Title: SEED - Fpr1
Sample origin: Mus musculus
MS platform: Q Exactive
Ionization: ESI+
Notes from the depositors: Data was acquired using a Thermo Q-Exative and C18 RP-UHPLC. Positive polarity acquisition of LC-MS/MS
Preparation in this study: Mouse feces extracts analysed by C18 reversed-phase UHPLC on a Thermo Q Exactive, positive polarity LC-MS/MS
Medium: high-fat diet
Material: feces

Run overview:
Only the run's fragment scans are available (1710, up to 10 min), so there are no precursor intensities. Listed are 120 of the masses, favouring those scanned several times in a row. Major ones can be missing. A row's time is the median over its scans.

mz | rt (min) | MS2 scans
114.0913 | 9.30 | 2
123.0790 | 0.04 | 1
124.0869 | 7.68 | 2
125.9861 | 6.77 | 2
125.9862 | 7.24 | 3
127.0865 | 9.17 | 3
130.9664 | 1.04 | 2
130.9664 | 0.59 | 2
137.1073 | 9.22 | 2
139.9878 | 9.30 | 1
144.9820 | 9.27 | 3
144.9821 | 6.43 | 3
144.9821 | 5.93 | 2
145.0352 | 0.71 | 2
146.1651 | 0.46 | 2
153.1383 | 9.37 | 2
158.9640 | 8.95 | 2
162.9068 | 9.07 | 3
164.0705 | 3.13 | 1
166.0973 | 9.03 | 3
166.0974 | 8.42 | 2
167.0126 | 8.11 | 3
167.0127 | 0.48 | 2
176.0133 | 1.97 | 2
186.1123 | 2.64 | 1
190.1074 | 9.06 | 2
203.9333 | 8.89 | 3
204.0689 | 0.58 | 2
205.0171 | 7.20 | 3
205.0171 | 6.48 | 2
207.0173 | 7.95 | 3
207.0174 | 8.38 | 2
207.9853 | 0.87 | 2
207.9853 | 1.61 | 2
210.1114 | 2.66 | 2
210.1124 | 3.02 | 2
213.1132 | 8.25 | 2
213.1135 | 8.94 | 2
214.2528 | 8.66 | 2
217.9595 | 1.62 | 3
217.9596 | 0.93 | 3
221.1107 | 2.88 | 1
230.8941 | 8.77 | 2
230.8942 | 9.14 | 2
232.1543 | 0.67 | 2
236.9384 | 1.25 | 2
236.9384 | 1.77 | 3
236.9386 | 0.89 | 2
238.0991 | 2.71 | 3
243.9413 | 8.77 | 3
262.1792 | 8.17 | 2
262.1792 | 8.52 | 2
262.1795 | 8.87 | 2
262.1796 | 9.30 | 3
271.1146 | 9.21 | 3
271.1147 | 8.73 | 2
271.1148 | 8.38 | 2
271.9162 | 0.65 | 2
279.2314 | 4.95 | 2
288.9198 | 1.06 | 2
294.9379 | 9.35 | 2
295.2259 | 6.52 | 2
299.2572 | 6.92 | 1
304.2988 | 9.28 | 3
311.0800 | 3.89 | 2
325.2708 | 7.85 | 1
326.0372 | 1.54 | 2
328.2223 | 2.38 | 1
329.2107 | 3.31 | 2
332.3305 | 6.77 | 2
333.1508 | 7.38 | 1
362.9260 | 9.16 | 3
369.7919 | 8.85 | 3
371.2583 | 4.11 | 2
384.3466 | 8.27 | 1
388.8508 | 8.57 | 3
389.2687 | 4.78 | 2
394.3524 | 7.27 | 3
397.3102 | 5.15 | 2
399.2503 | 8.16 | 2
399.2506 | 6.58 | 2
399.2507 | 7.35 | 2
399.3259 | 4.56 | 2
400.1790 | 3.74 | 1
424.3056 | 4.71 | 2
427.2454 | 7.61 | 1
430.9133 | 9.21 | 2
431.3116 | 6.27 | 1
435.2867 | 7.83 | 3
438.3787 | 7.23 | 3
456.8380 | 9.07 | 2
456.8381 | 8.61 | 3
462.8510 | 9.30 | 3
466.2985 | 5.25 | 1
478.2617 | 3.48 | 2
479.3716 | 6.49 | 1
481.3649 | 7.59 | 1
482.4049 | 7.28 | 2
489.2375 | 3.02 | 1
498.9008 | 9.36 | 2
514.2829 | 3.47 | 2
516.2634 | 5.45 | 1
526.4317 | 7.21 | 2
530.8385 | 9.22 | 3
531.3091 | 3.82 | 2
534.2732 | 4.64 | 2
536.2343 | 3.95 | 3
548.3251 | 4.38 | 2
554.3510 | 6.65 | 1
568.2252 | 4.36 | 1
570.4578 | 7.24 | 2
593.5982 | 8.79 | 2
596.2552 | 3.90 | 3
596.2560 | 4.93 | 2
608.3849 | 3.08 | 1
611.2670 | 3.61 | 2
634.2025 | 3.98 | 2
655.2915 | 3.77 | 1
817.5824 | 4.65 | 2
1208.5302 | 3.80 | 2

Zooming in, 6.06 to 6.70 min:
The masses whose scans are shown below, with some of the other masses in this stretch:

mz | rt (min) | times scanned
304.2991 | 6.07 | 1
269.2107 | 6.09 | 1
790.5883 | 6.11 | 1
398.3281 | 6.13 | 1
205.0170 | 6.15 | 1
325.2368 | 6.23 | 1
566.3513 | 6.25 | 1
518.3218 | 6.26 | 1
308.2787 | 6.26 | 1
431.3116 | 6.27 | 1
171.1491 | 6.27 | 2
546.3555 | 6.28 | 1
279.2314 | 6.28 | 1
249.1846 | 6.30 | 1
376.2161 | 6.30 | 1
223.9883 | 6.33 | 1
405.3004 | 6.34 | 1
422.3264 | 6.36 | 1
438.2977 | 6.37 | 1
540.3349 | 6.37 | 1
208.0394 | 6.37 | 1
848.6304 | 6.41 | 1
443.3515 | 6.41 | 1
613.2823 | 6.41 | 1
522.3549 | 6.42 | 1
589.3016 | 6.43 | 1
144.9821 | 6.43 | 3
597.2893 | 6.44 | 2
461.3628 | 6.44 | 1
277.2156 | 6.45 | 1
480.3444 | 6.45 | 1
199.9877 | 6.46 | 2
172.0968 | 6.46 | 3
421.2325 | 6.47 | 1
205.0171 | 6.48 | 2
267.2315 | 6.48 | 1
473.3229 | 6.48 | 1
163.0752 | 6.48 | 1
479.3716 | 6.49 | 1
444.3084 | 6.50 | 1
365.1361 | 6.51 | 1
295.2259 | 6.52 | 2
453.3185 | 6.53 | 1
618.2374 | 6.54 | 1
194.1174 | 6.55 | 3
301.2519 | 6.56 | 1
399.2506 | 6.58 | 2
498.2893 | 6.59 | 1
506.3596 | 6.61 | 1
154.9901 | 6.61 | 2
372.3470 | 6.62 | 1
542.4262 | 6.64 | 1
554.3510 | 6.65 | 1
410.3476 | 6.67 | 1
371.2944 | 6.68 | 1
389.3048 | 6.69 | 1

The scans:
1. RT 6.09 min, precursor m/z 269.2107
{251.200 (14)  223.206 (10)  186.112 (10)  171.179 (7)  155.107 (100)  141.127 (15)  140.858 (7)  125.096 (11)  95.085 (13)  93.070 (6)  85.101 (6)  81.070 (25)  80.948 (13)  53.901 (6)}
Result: A weak lead: FA 16:2;O, C16H28O3, [M+H]+.
Fragment ions: m/z 81.070 C6H9+ (loss of C10H20O3) | m/z 85.101 C6H13+ (loss of C10H16O3) | m/z 93.070 C7H9+ (loss of C9H20O3) | m/z 95.085 C7H11+ (loss of C9H18O3) | m/z 125.096 C8H13O+ (loss of C8H16O2) | m/z 141.127 C9H17O+ (loss of C7H12O2) | m/z 155.107 C9H15O2+ (loss of C7H14O) | m/z 223.206 C15H27O+ (loss of CH2O2) | m/z 251.200 C16H27O2+ (loss of H2O)

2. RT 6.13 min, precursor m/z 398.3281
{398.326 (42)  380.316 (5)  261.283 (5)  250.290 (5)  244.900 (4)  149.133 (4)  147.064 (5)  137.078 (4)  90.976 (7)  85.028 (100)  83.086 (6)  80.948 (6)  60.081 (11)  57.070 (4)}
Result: Probably CAR 16:1, C23H44NO4, as [M]+.
Fragment ions: m/z 57.070 C4H9+ | m/z 60.081 C3H10N+ | m/z 83.086 C6H11+ | m/z 85.028 C4H5O2+ | m/z 147.064 C6H11O4+ | m/z 149.133 C11H17+ | m/z 380.316 C23H42NO3+ (loss of H2O) | m/z 398.326 C23H44NO4+ (precursor)

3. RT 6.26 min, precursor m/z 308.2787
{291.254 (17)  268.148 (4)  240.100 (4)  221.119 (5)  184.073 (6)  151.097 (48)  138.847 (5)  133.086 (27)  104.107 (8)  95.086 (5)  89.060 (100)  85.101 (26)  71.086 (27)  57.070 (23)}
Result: C16H38NO4+; most likely C16H34O4 as [M+NH4]+. No structure assigned. Likely class: Organooxygen compounds.
Structure candidates for C16H34O4 [M+NH4]+, most likely first: 2-[2-(2-decoxyethoxy)ethoxy]ethanol, CCCCCCCCCCOCCOCCOCCO (49%) | 2-[2-[2-(8-methylnonoxy)ethoxy]ethoxy]ethanol, CC(C)CCCCCCCOCCOCCOCCO (14%) | 2-[2-[2-(3-methylnonoxy)ethoxy]ethoxy]ethanol, CCCCCCC(C)CCOCCOCCOCCO (6%) | 2-[2-[2-(7-methylnonoxy)ethoxy]ethoxy]ethanol, CCC(C)CCCCCCOCCOCCOCCO (4%) | other (27%)
Fragment ions: m/z 57.070 C4H9+ | m/z 71.086 C5H11+ | m/z 85.101 C6H13+ | m/z 95.086 C7H11+ | m/z 151.097 C6H15O4+ (loss of C10H23N) | m/z 291.254 C16H35O4+ (loss of NH3)

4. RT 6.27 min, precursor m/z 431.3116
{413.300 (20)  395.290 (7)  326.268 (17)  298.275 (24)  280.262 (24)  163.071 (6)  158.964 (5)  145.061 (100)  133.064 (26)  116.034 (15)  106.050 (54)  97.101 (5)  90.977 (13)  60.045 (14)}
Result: C22H43N2O6+; most likely C22H42N2O6 as [M+H]+. No structure assigned. Likely class: Carboxylic acids and derivatives.
Fragment ions: m/z 60.045 C2H6NO+ | m/z 97.101 C7H13+ | m/z 106.050 C3H8NO3+ | m/z 116.034 C4H6NO3+ | m/z 133.064 C9H9O+ | m/z 145.061 C5H9N2O3+ | m/z 163.071 C5H11N2O4+ | m/z 298.275 C18H36NO2+ (loss of C4H7NO4) | m/z 326.268 C19H36NO3+ (loss of C3H7NO3) | m/z 395.290 C22H39N2O4+ (loss of 2 H2O) | m/z 413.300 C22H41N2O5+ (loss of H2O)

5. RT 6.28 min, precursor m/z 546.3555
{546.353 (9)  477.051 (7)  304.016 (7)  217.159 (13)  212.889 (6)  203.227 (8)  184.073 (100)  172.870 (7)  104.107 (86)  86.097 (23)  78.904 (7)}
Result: Lipid: LPC 20:3 (C28H52NO7P, [M+H]+). Double-bond position and branching are not determined.
Fragment ions: m/z 86.097 C5H12N+ | m/z 104.107 C5H14NO+ | m/z 184.073 C5H15NO4P+ | m/z 217.159 C15H21O+ | m/z 546.353 C28H53NO7P+ (precursor)

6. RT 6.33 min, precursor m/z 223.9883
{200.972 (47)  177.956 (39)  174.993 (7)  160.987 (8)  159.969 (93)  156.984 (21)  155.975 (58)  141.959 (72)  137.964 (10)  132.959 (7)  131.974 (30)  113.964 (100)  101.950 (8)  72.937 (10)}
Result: Likely inorganic or metal-containing ion.

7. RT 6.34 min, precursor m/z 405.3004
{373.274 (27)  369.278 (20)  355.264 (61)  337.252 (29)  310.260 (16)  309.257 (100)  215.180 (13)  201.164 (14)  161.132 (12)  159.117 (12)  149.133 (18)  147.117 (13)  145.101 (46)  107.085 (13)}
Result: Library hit: methyl (3alpha)-3-hydroxy-12-oxocholan-24-oate; C25H40O4; [M+H]+; COC(=O)CCC(C)C1CCC2C3CCC4CC(O)CCC4(C)C3CC(=O)C12C. (Lipids and lipid-like molecules > Steroids and steroid derivatives).
Fragment ions: m/z 107.085 C8H11+ | m/z 145.101 C11H13+ | m/z 147.117 C11H15+ | m/z 149.133 C11H17+ | m/z 159.117 C12H15+ | m/z 161.132 C12H17+ | m/z 201.164 C15H21+ | m/z 215.180 C16H23+ (loss of C9H18O4) | m/z 309.257 C23H33+ | m/z 337.252 C24H33O+ | m/z 355.264 C24H35O2+ | m/z 369.278 C25H37O2+ (loss of 2 H2O) | m/z 373.274 C24H37O3+ (loss of CH4O)

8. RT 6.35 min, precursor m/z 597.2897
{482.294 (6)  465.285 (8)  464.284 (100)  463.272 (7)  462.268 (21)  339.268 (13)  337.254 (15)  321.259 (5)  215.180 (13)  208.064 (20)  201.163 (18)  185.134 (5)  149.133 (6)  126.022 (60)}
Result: Ion formula C26H49N2O9S2+; adduct and structure open. Likely class: Steroids and steroid derivatives.
Fragment ions: m/z 126.022 C2H8NO3S+ | m/z 149.133 C11H17+ | m/z 201.163 C15H21+ | m/z 208.064 C7H14NO4S+ | m/z 215.180 C16H23+ | m/z 337.254 C24H33O+ | m/z 339.268 C24H35O+

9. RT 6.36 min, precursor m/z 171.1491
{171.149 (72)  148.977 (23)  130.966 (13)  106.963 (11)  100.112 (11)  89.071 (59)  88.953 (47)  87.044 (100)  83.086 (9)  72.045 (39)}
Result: C9H19N2O+; most likely C9H18N2O as [M+H]+. No structure assigned. Much of the strong signal is not assigned to this ion.

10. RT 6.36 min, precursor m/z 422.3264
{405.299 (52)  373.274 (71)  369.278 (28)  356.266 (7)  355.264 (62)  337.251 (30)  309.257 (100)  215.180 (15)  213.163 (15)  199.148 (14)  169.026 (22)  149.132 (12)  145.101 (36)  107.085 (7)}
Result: Elutes with scan 7, and the two masses fit one molecule, C25H40O4, as [M+H]+ there and [M+NH4]+ here. The ion is then C25H44NO4+.
Fragment ions: m/z 107.085 C8H11+ | m/z 145.101 C11H13+ | m/z 149.132 C11H17+ | m/z 199.148 C15H19+ | m/z 213.163 C16H21+ | m/z 215.180 C16H23+ | m/z 309.257 C23H33+ | m/z 355.264 C24H35O2+ | m/z 369.278 C25H37O2+ (loss of 2 H2O + NH3) | m/z 373.274 C24H37O3+ | m/z 405.299 C25H41O4+ (loss of NH3)

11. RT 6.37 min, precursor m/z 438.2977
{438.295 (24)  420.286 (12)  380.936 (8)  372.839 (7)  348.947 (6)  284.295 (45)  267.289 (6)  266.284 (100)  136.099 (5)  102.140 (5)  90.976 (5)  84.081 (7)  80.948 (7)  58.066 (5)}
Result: Probably LPE O-16:1, C21H44NO6P, as [M+H]+.
Fragment ions: m/z 58.066 C3H8N+ | m/z 84.081 C5H10N+ | m/z 266.284 C18H36N+ (loss of C3H9O6P) | m/z 284.295 C18H38NO+ (loss of C3H7O5P) | m/z 420.286 C21H43NO5P+ (loss of H2O) | m/z 438.295 C21H45NO6P+ (precursor)

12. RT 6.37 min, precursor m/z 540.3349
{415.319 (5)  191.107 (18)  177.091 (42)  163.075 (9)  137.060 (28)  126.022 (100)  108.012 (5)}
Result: Ion formula C29H50NO6S+; adduct and structure open. Likely class: Prenol lipids.
Structure candidates for C29H49NO6S [M+H]+, most likely first: Cc1cc(O)cc2c1OC(C)(CCCC(C)CCCC(C)CCCC(C)C(=O)NCCS(=O)(=O)O)CC2 (in silico) (14%) | other (86%)
Fragment ions: m/z 108.012 C2H6NO2S+ | m/z 126.022 C2H8NO3S+ | m/z 137.060 C8H9O2+ | m/z 163.075 C10H11O2+ | m/z 177.091 C11H13O2+ | m/z 191.107 C12H15O2+

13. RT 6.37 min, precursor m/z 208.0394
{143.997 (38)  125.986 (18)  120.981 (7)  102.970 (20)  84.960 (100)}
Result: Likely calcium adduct ion: CaC7H10N3O2+.

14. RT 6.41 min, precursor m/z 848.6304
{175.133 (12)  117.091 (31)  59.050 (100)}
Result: Likely CC(O)COC(C)COC(C)COC(C)COC(C)COC(C)COC(C)COC(C)COC(C)COC(C)COC(C)COC(C)COC(C)COC(C)CO (C42H86O15, [M+NH4]+). Likely class: Organooxygen compounds.
Structure candidates for C42H86O15 [M+NH4]+, most likely first: CC(O)COC(C)COC(C)COC(C)COC(C)COC(C)COC(C)COC(C)COC(C)COC(C)COC(C)COC(C)COC(C)COC(C)CO (78%) | other (22%)
Fragment ions: m/z 59.050 C3H7O+ | m/z 117.091 C6H13O2+ | m/z 175.133 C9H19O3+

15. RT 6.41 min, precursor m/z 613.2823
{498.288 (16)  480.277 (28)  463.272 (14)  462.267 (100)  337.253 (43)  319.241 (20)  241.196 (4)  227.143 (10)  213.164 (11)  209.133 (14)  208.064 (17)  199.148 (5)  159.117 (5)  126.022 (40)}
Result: Ion formula C26H49N2O10S2+; adduct and structure open.

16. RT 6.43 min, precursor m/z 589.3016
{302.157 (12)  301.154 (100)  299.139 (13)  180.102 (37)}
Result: C33H41N4O6+; most likely C33H40N4O6 as [M+H]+. No structure assigned. Likely class: Tetrapyrroles and derivatives.
Fragment ions: m/z 180.102 C10H14NO2+ | m/z 299.139 C17H19N2O3+ | m/z 301.154 C17H21N2O3+

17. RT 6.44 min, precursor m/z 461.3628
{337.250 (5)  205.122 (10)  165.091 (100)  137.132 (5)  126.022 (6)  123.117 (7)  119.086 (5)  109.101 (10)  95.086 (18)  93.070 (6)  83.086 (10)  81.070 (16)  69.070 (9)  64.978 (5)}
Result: C29H49O4+; most likely C29H48O4 as [M+H]+. No structure assigned. Likely class: Prenol lipids.
Structure candidates for C29H48O4 [M+H]+, most likely first: 13'-carboxy-alpha-tocopherol, Cc1c(C)c2c(c(C)c1O)CCC(C)(CCCC(C)CCCC(C)CCCC(C)C(=O)O)O2 (29%) | other (71%)
Fragment ions: m/z 69.070 C5H9+ | m/z 81.070 C6H9+ | m/z 83.086 C6H11+ | m/z 93.070 C7H9+ | m/z 95.086 C7H11+ | m/z 109.101 C8H13+ | m/z 119.086 C9H11+ | m/z 123.117 C9H15+ | m/z 137.132 C10H17+ | m/z 165.091 C10H13O2+ | m/z 205.122 C13H17O2+

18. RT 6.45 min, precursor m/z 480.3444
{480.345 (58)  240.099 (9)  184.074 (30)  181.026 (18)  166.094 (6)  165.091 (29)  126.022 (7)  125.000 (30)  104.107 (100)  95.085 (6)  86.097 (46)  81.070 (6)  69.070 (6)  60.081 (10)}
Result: C24H51NO6P+; most likely C24H50NO6P as [M+H]+. No structure assigned. Likely class: Glycerophospholipids.
Fragment ions: m/z 60.081 C3H10N+ | m/z 69.070 C5H9+ | m/z 81.070 C6H9+ | m/z 86.097 C5H12N+ | m/z 95.085 C7H11+ | m/z 104.107 C5H14NO+ | m/z 125.000 C2H6O4P+ | m/z 165.091 C10H13O2+ | m/z 181.026 C5H10O5P+ | m/z 184.074 C5H15NO4P+ | m/z 240.099 C8H19NO5P+ | m/z 480.345 C24H51NO6P+ (precursor)

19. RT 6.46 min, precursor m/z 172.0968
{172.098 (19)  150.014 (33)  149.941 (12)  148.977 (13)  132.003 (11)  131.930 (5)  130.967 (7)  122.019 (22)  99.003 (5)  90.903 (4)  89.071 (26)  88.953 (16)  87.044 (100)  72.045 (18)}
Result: Tentative composition C8H14NO3+.

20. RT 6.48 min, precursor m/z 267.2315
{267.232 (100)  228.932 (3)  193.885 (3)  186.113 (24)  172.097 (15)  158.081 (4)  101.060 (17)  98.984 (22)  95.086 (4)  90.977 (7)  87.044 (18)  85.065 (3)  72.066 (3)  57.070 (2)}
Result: Tentative composition C17H31O2+. Another ion of the same compound would help confirm this.

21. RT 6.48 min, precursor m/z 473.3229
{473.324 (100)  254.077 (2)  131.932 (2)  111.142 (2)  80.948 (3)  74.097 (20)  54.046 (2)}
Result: Tentative composition C27H46NaO5+. Another ion of the same compound would help confirm this.

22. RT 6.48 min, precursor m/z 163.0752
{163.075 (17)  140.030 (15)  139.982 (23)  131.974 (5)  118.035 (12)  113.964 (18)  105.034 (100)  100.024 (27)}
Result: Ion formula C10H11O2+; adduct and structure open.
Structure candidates, most likely first: 3-hydroxypropyl benzoate, O=C(OCCCO)c1ccccc1 as [M+H-H2O]+ (5%) | Benzoylacetone, CC(=O)CC(=O)c1ccccc1 as [M+H]+ (5%) | Allyl benzoate, C=CCOC(=O)c1ccccc1 as [M+H]+ (4%) | other (86%)
Fragment ions: m/z 105.034 C7H5O+ (loss of C3H6O) | m/z 163.075 C10H11O2+ (precursor)

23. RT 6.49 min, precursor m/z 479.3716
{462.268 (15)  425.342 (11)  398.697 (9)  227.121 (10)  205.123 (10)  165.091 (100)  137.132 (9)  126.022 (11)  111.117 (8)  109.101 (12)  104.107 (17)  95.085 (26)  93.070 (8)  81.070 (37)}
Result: C29H51O5+; most likely C29H50O5 as [M+H]+. No structure assigned. Likely class: Prenol lipids. A better scan would help confirm this.
Structure candidates for C29H50O5 [M+H]+, most likely first: Cc1c(C)c2c(c(C)c1O)CCC(C)(CCCC(C)CCCC(C)(O)CCC(O)C(C)(C)O)O2 (24%) | Cc1c(C)c2c(c(C)c1O)CCC(C)(CCCC(CO)CCCC(CO)CCCC(C)CO)O2 (9%) | CCC(O)C(O)CCC(C)(O)CCCC(C)CCCC1(C)CCc2c(C)c(O)c(C)c(C)c2O1 (5%) | other (62%)
Fragment ions: m/z 81.070 C6H9+ | m/z 93.070 C7H9+ | m/z 95.085 C7H11+ | m/z 109.101 C8H13+ | m/z 111.117 C8H15+ | m/z 137.132 C10H17+ | m/z 165.091 C10H13O2+ | m/z 205.123 C13H17O2+ | m/z 425.342 C29H45O2+ (loss of 3 H2O)

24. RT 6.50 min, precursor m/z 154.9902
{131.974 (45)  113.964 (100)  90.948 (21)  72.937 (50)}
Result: Likely inorganic or metal-containing ion.

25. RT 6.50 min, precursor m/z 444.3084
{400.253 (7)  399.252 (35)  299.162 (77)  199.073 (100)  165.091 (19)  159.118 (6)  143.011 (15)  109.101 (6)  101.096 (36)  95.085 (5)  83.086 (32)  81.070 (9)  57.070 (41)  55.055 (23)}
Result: C20H47NO7P+; most likely C20H43O7P as [M+NH4]+. No structure assigned.
Fragment ions: m/z 55.055 C4H7+ | m/z 57.070 C4H9+ | m/z 81.070 C6H9+ | m/z 83.086 C6H11+ | m/z 95.085 C7H11+ | m/z 101.096 C6H13O+ | m/z 109.101 C8H13+ | m/z 143.011 C2H8O5P+ | m/z 159.118 C12H15+ | m/z 165.091 C10H13O2+ | m/z 199.073 C6H16O5P+ | m/z 299.162 C12H28O6P+ (loss of C8H19NO) | m/z 399.252 C18H40O7P+ (loss of C2H7N)

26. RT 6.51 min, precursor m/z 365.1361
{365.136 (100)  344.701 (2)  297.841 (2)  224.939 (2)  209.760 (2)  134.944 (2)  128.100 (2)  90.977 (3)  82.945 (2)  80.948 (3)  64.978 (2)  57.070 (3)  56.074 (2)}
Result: Ion formula C20H22NaO5+; adduct and structure open. Another ion of the same compound would help confirm this.

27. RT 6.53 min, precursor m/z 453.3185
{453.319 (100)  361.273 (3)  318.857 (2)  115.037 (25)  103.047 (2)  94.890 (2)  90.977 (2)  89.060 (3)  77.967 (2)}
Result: C24H46NaO6+; most likely C24H46O6 as [M+Na]+. No structure assigned.
Fragment ions: m/z 115.037 C3H8NaO3+ | m/z 361.273 C23H37O3+ | m/z 453.319 C24H46NaO6+ (precursor)

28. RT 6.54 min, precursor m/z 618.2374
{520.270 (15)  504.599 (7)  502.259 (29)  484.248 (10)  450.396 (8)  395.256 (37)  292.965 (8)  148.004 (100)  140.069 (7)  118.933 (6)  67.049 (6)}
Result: [M+Na]+ of C26H45NO10S2; a weak lead is 3-Sulfocholyltaurine, CC(CCC(=O)NCCS(=O)(=O)O)C1CCC2C3C(O)CC4CC(OS(=O)(=O)O)CCC4(C)C3CC(O)C12C or something close to it. Likely class: Steroids and steroid derivatives.
Structure candidates for C26H45NO10S2 [M+Na]+, most likely first: 3-Sulfocholyltaurine, CC(CCC(=O)NCCS(=O)(=O)O)C1CCC2C3C(O)CC4CC(OS(=O)(=O)O)CCC4(C)C3CC(O)C12C (13%) | CC(CCC(=O)NCCS(=O)(=O)O)C1CCC2C3C(OS(=O)(=O)O)CC4CC(O)CCC4(C)C3CC(O)C12C (9%) | CC(CCC(=O)NCCS(=O)(=O)O)C1CCC2C3C(OS(=O)(=O)O)C(O)C4CC(O)CCC4(C)C3CCC12C (7%) | other (71%)
Fragment ions: m/z 140.069 C5H11NNaO2+ | m/z 148.004 C2H7NNaO3S+ | m/z 520.270 C26H43NNaO6S+ (loss of H2O4S)

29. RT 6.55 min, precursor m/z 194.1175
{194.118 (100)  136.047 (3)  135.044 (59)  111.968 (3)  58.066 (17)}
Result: Tentatively (4-carboxyphenyl)methyl-trimethylazanium, C[N+](C)(C)Cc1ccc(C(=O)O)cc1 (C11H16NO2, [M]+).
Structure candidates for C11H16NO2 [M]+, most likely first: (4-carboxyphenyl)methyl-trimethylazanium, C[N+](C)(C)Cc1ccc(C(=O)O)cc1 (58%) | (3-carboxyphenyl)methyl-trimethylazanium, C[N+](C)(C)Cc1cccc(C(=O)O)c1 (6%) | other (36%)
Fragment ions: m/z 58.066 C3H8N+ (loss of C8H8O2) | m/z 135.044 C8H7O2+ (loss of C3H9N) | m/z 194.118 C11H16NO2+ (precursor)

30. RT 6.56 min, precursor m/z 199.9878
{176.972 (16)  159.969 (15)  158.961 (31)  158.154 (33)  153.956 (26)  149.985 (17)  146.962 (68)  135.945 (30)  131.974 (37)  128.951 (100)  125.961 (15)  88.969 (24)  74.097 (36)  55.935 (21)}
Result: Likely inorganic or metal-containing ion.

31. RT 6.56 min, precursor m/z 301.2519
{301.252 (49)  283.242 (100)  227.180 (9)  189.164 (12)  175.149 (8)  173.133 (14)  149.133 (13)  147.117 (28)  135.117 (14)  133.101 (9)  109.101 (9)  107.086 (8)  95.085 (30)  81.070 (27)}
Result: Ion formula C21H33O+; adduct and structure open. Likely class: Steroids and steroid derivatives.
Structure candidates, most likely first: CCC1CCC2C3=CC=C4CC(O)CCC4(C)C3CCC12C as [M+H]+ (18%) | CC=C1CCC2C3CC=C4CC(O)CCC4(C)C3CC(C)C12 as [M+H]+ (11%) | 3alpha-hydroxy-5alpha-pregnan-20-one, CC(=O)C1CCC2C3CCC4CC(O)CCC4(C)C3CCC12C as [M+H-H2O]+ (7%) | CC1=C2CC(O)CC(C)C2(C)C2CCC3(C)C=CCC3C2C1 as [M+H]+ (4%) | other (60%)
Fragment ions: m/z 81.070 C6H9+ | m/z 95.085 C7H11+ | m/z 107.086 C8H11+ (loss of C13H22O) | m/z 109.101 C8H13+ (loss of C13H20O) | m/z 133.101 C10H13+ (loss of C11H20O) | m/z 135.117 C10H15+ (loss of C11H18O) | m/z 147.117 C11H15+ (loss of C10H18O) | m/z 149.133 C11H17+ (loss of C10H16O) | m/z 173.133 C13H17+ (loss of C8H16O) | m/z 175.149 C13H19+ (loss of C8H14O) | m/z 189.164 C14H21+ (loss of C7H12O) | m/z 227.180 C17H23+ (loss of C4H10O) | m/z 283.242 C21H31+ (loss of H2O) | m/z 301.252 C21H33O+ (precursor)

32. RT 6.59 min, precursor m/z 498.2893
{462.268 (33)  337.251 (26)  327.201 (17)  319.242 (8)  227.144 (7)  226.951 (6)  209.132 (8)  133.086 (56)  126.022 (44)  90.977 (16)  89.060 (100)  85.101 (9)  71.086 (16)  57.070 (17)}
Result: Mass differences fit 2 H2O to 462.268. Low-mass fragments fit 133.086 C6H13O3+, 89.060 C4H9O2+, 85.101 C6H13+, 71.086 C5H11+, 57.070 C4H9+.

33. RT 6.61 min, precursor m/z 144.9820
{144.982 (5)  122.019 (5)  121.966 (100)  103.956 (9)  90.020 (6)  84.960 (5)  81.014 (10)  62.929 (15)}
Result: Likely inorganic or metal-containing ion.

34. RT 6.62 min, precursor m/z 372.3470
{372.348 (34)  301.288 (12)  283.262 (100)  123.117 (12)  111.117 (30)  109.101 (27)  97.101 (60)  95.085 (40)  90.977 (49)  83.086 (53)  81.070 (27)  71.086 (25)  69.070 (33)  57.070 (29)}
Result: C22H46NO3+; most likely C22H42O3 as [M+NH4]+. No structure assigned.
Structure candidates for C22H42O3 [M+NH4]+, most likely first: 6-heptadecyl-4-hydroxyoxan-2-one, CCCCCCCCCCCCCCCCCC1CC(O)CC(=O)O1 (10%) | other (90%)
Fragment ions: m/z 57.070 C4H9+ | m/z 69.070 C5H9+ | m/z 71.086 C5H11+ | m/z 81.070 C6H9+ | m/z 83.086 C6H11+ | m/z 95.085 C7H11+ | m/z 97.101 C7H13+ | m/z 109.101 C8H13+ | m/z 111.117 C8H15+ | m/z 123.117 C9H15+ | m/z 301.288 C22H37+ | m/z 372.348 C22H46NO3+ (precursor)

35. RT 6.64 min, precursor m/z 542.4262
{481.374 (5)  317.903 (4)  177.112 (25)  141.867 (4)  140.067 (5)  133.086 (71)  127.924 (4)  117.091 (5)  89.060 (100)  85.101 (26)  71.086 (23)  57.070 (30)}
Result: [M+NH4]+ of C27H56O9; a weak lead is CCCCCCCCCCCOCCOCCOCCOCCOCCOCCOCCOCCO or something close to it. Likely class: Organooxygen compounds.
Fragment ions: m/z 57.070 C4H9+ | m/z 71.086 C5H11+ | m/z 85.101 C6H13+ | m/z 89.060 C4H9O2+ | m/z 117.091 C6H13O2+ | m/z 133.086 C6H13O3+ | m/z 177.112 C8H17O4+ | m/z 481.374 C25H53O8+ (loss of C2H7NO)

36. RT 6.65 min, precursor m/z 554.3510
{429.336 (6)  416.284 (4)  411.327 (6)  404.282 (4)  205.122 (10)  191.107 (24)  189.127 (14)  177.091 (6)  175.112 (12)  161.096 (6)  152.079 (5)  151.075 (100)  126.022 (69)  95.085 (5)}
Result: C30H52NO6S+; most likely C30H51NO6S as [M+H]+. No structure assigned. Likely class: Prenol lipids.
Structure candidates for C30H51NO6S [M+H]+, most likely first: Cc1c(O)cc2c(c1C)OC(C)(CCCC(C)CCCC(C)CCCC(C)C(=O)NCCS(=O)(=O)O)CC2 (in silico) (20%) | other (80%)
Fragment ions: m/z 95.085 C7H11+ | m/z 126.022 C2H8NO3S+ | m/z 151.075 C9H11O2+ | m/z 161.096 C11H13O+ | m/z 175.112 C12H15O+ | m/z 177.091 C11H13O2+ | m/z 189.127 C13H17O+ | m/z 191.107 C12H15O2+ | m/z 205.122 C13H17O2+ | m/z 404.282 C21H42NO4S+ (loss of C9H10O2) | m/z 411.327 C28H43O2+ | m/z 416.284 C22H42NO4S+ (loss of C8H10O2) | m/z 429.336 C28H45O3+ (loss of C2H7NO3S)

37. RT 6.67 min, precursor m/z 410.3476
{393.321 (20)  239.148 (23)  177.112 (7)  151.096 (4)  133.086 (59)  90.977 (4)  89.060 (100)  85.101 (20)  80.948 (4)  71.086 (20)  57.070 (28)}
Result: [M+NH4]+ of C21H44O6; a weak lead is 2-[2-[2-[2-(2-undecoxyethoxy)ethoxy]ethoxy]ethoxy]ethanol, CCCCCCCCCCCOCCOCCOCCOCCOCCO or something close to it. Likely class: Organooxygen compounds.
Fragment ions: m/z 57.070 C4H9+ | m/z 71.086 C5H11+ | m/z 85.101 C6H13+ | m/z 151.096 C6H15O4+ | m/z 239.148 C10H23O6+ (loss of C11H25N) | m/z 393.321 C21H45O6+ (loss of NH3)

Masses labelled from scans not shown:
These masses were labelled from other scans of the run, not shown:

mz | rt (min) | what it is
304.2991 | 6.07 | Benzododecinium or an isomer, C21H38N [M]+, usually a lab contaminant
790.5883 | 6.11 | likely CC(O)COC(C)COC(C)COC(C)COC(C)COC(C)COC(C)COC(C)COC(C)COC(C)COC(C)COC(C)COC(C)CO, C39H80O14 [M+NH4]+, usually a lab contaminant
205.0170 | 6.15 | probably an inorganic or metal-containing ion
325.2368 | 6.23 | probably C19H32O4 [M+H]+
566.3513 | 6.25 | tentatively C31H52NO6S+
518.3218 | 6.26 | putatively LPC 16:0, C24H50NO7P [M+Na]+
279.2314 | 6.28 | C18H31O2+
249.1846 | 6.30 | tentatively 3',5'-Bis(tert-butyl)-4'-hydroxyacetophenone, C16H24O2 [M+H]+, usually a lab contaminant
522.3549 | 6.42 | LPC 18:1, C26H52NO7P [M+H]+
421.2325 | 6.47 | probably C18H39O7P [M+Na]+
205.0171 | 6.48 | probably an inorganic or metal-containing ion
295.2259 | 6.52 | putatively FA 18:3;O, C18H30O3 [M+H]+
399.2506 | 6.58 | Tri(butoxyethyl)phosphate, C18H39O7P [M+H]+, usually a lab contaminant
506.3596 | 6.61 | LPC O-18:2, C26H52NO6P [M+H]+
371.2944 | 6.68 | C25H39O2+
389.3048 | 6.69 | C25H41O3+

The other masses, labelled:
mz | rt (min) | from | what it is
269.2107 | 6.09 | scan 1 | tentatively FA 16:2;O, C16H28O3 [M+H]+
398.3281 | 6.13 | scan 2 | likely CAR 16:1, C23H44NO4 [M]+
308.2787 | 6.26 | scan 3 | probably C16H34O4 [M+NH4]+
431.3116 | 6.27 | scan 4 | probably C22H42N2O6 [M+H]+
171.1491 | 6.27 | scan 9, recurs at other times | probably C9H18N2O [M+H]+ (the spectrum may be mixed) (perhaps background, or a peak's tail)
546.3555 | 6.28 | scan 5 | LPC 20:3, C28H52NO7P [M+H]+
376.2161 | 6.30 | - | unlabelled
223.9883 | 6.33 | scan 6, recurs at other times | probably an inorganic or metal-containing ion (perhaps background, or a peak's tail)
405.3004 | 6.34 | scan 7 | putatively methyl (3alpha)-3-hydroxy-12-oxocholan-24-oate, C25H40O4 [M+H]+
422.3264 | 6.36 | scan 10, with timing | probably [M+NH4]+ of the molecule that gives 405.3004 (C25H40O4)
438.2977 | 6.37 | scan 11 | likely LPE O-16:1, C21H44NO6P [M+H]+
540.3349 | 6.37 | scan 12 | C29H50NO6S+
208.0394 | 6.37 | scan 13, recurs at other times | probably a calcium adduct ion (perhaps background, or a peak's tail)
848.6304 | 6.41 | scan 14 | likely CC(O)COC(C)COC(C)COC(C)COC(C)COC(C)COC(C)COC(C)COC(C)COC(C)COC(C)COC(C)COC(C)COC(C)CO, C42H86O15 [M+NH4]+, usually a lab contaminant
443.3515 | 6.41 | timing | probably [M+H-2H2O]+ of the molecule that gives 479.3716 (C29H50O5)
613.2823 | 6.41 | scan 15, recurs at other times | probably C26H49N2O10S2+ (perhaps background, or a peak's tail)
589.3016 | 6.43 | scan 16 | probably C33H40N4O6 [M+H]+
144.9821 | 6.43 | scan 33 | probably an inorganic or metal-containing ion
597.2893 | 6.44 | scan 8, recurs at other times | C26H49N2O9S2+ (perhaps background, or a peak's tail)
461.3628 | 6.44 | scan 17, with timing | probably [M+H-H2O]+ of the molecule that gives 479.3716 (C29H50O5)
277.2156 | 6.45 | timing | probably [M+H-H2O]+ of the molecule that gives 295.2259 (putatively FA 18:3;O)
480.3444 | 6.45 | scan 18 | probably C24H50NO6P [M+H]+
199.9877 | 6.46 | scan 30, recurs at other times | probably an inorganic or metal-containing ion (perhaps background, or a peak's tail)
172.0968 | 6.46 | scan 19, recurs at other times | tentatively C8H14NO3+ (perhaps background, or a peak's tail)
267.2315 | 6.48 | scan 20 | tentatively C17H31O2+
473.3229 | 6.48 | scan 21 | tentatively C27H46NaO5+
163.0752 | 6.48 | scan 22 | C10H11O2+
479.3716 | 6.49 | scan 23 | probably C29H50O5 [M+H]+
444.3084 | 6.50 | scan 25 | probably C20H43O7P [M+NH4]+
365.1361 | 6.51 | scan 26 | probably C20H22NaO5+
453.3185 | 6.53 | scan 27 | probably C24H46O6 [M+Na]+
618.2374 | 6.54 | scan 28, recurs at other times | tentatively 3-Sulfocholyltaurine or an isomer, C26H45NO10S2 [M+Na]+ (perhaps background, or a peak's tail)
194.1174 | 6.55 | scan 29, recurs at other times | tentatively (4-carboxyphenyl)methyl-trimethylazanium, C11H16NO2 [M]+, usually a lab contaminant (perhaps background, or a peak's tail)
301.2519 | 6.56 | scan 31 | C21H33O+
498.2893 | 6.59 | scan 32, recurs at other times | unlabelled (perhaps background, or a peak's tail)
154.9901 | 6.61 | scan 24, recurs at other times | probably an inorganic or metal-containing ion (perhaps background, or a peak's tail)
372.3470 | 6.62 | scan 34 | probably C22H42O3 [M+NH4]+
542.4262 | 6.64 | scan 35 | tentatively CCCCCCCCCCCOCCOCCOCCOCCOCCOCCOCCOCCO or an isomer, C27H56O9 [M+NH4]+, usually a lab contaminant
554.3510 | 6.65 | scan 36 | probably C30H51NO6S [M+H]+
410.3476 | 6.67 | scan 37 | tentatively 2-[2-[2-[2-(2-undecoxyethoxy)ethoxy]ethoxy]ethoxy]ethanol or an isomer, C21H44O6 [M+NH4]+, usually a lab contaminant

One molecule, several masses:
- At 6.34 min, 2 masses probably come from one molecule, putatively methyl (3alpha)-3-hydroxy-12-oxocholan-24-oate (C25H40O4): 405.3004 [M+H]+ and 422.3264 [M+NH4]+.
- At 6.49 min, 3 masses probably come from one molecule, C29H50O5: 479.3716 [M+H]+, 461.3628 [M+H-H2O]+ and 443.3515 [M+H-2H2O]+.
- At 6.52 min, 2 masses probably come from one molecule, putatively FA 18:3;O (C18H30O3): 295.2259 [M+H]+ and 277.2156 [M+H-H2O]+.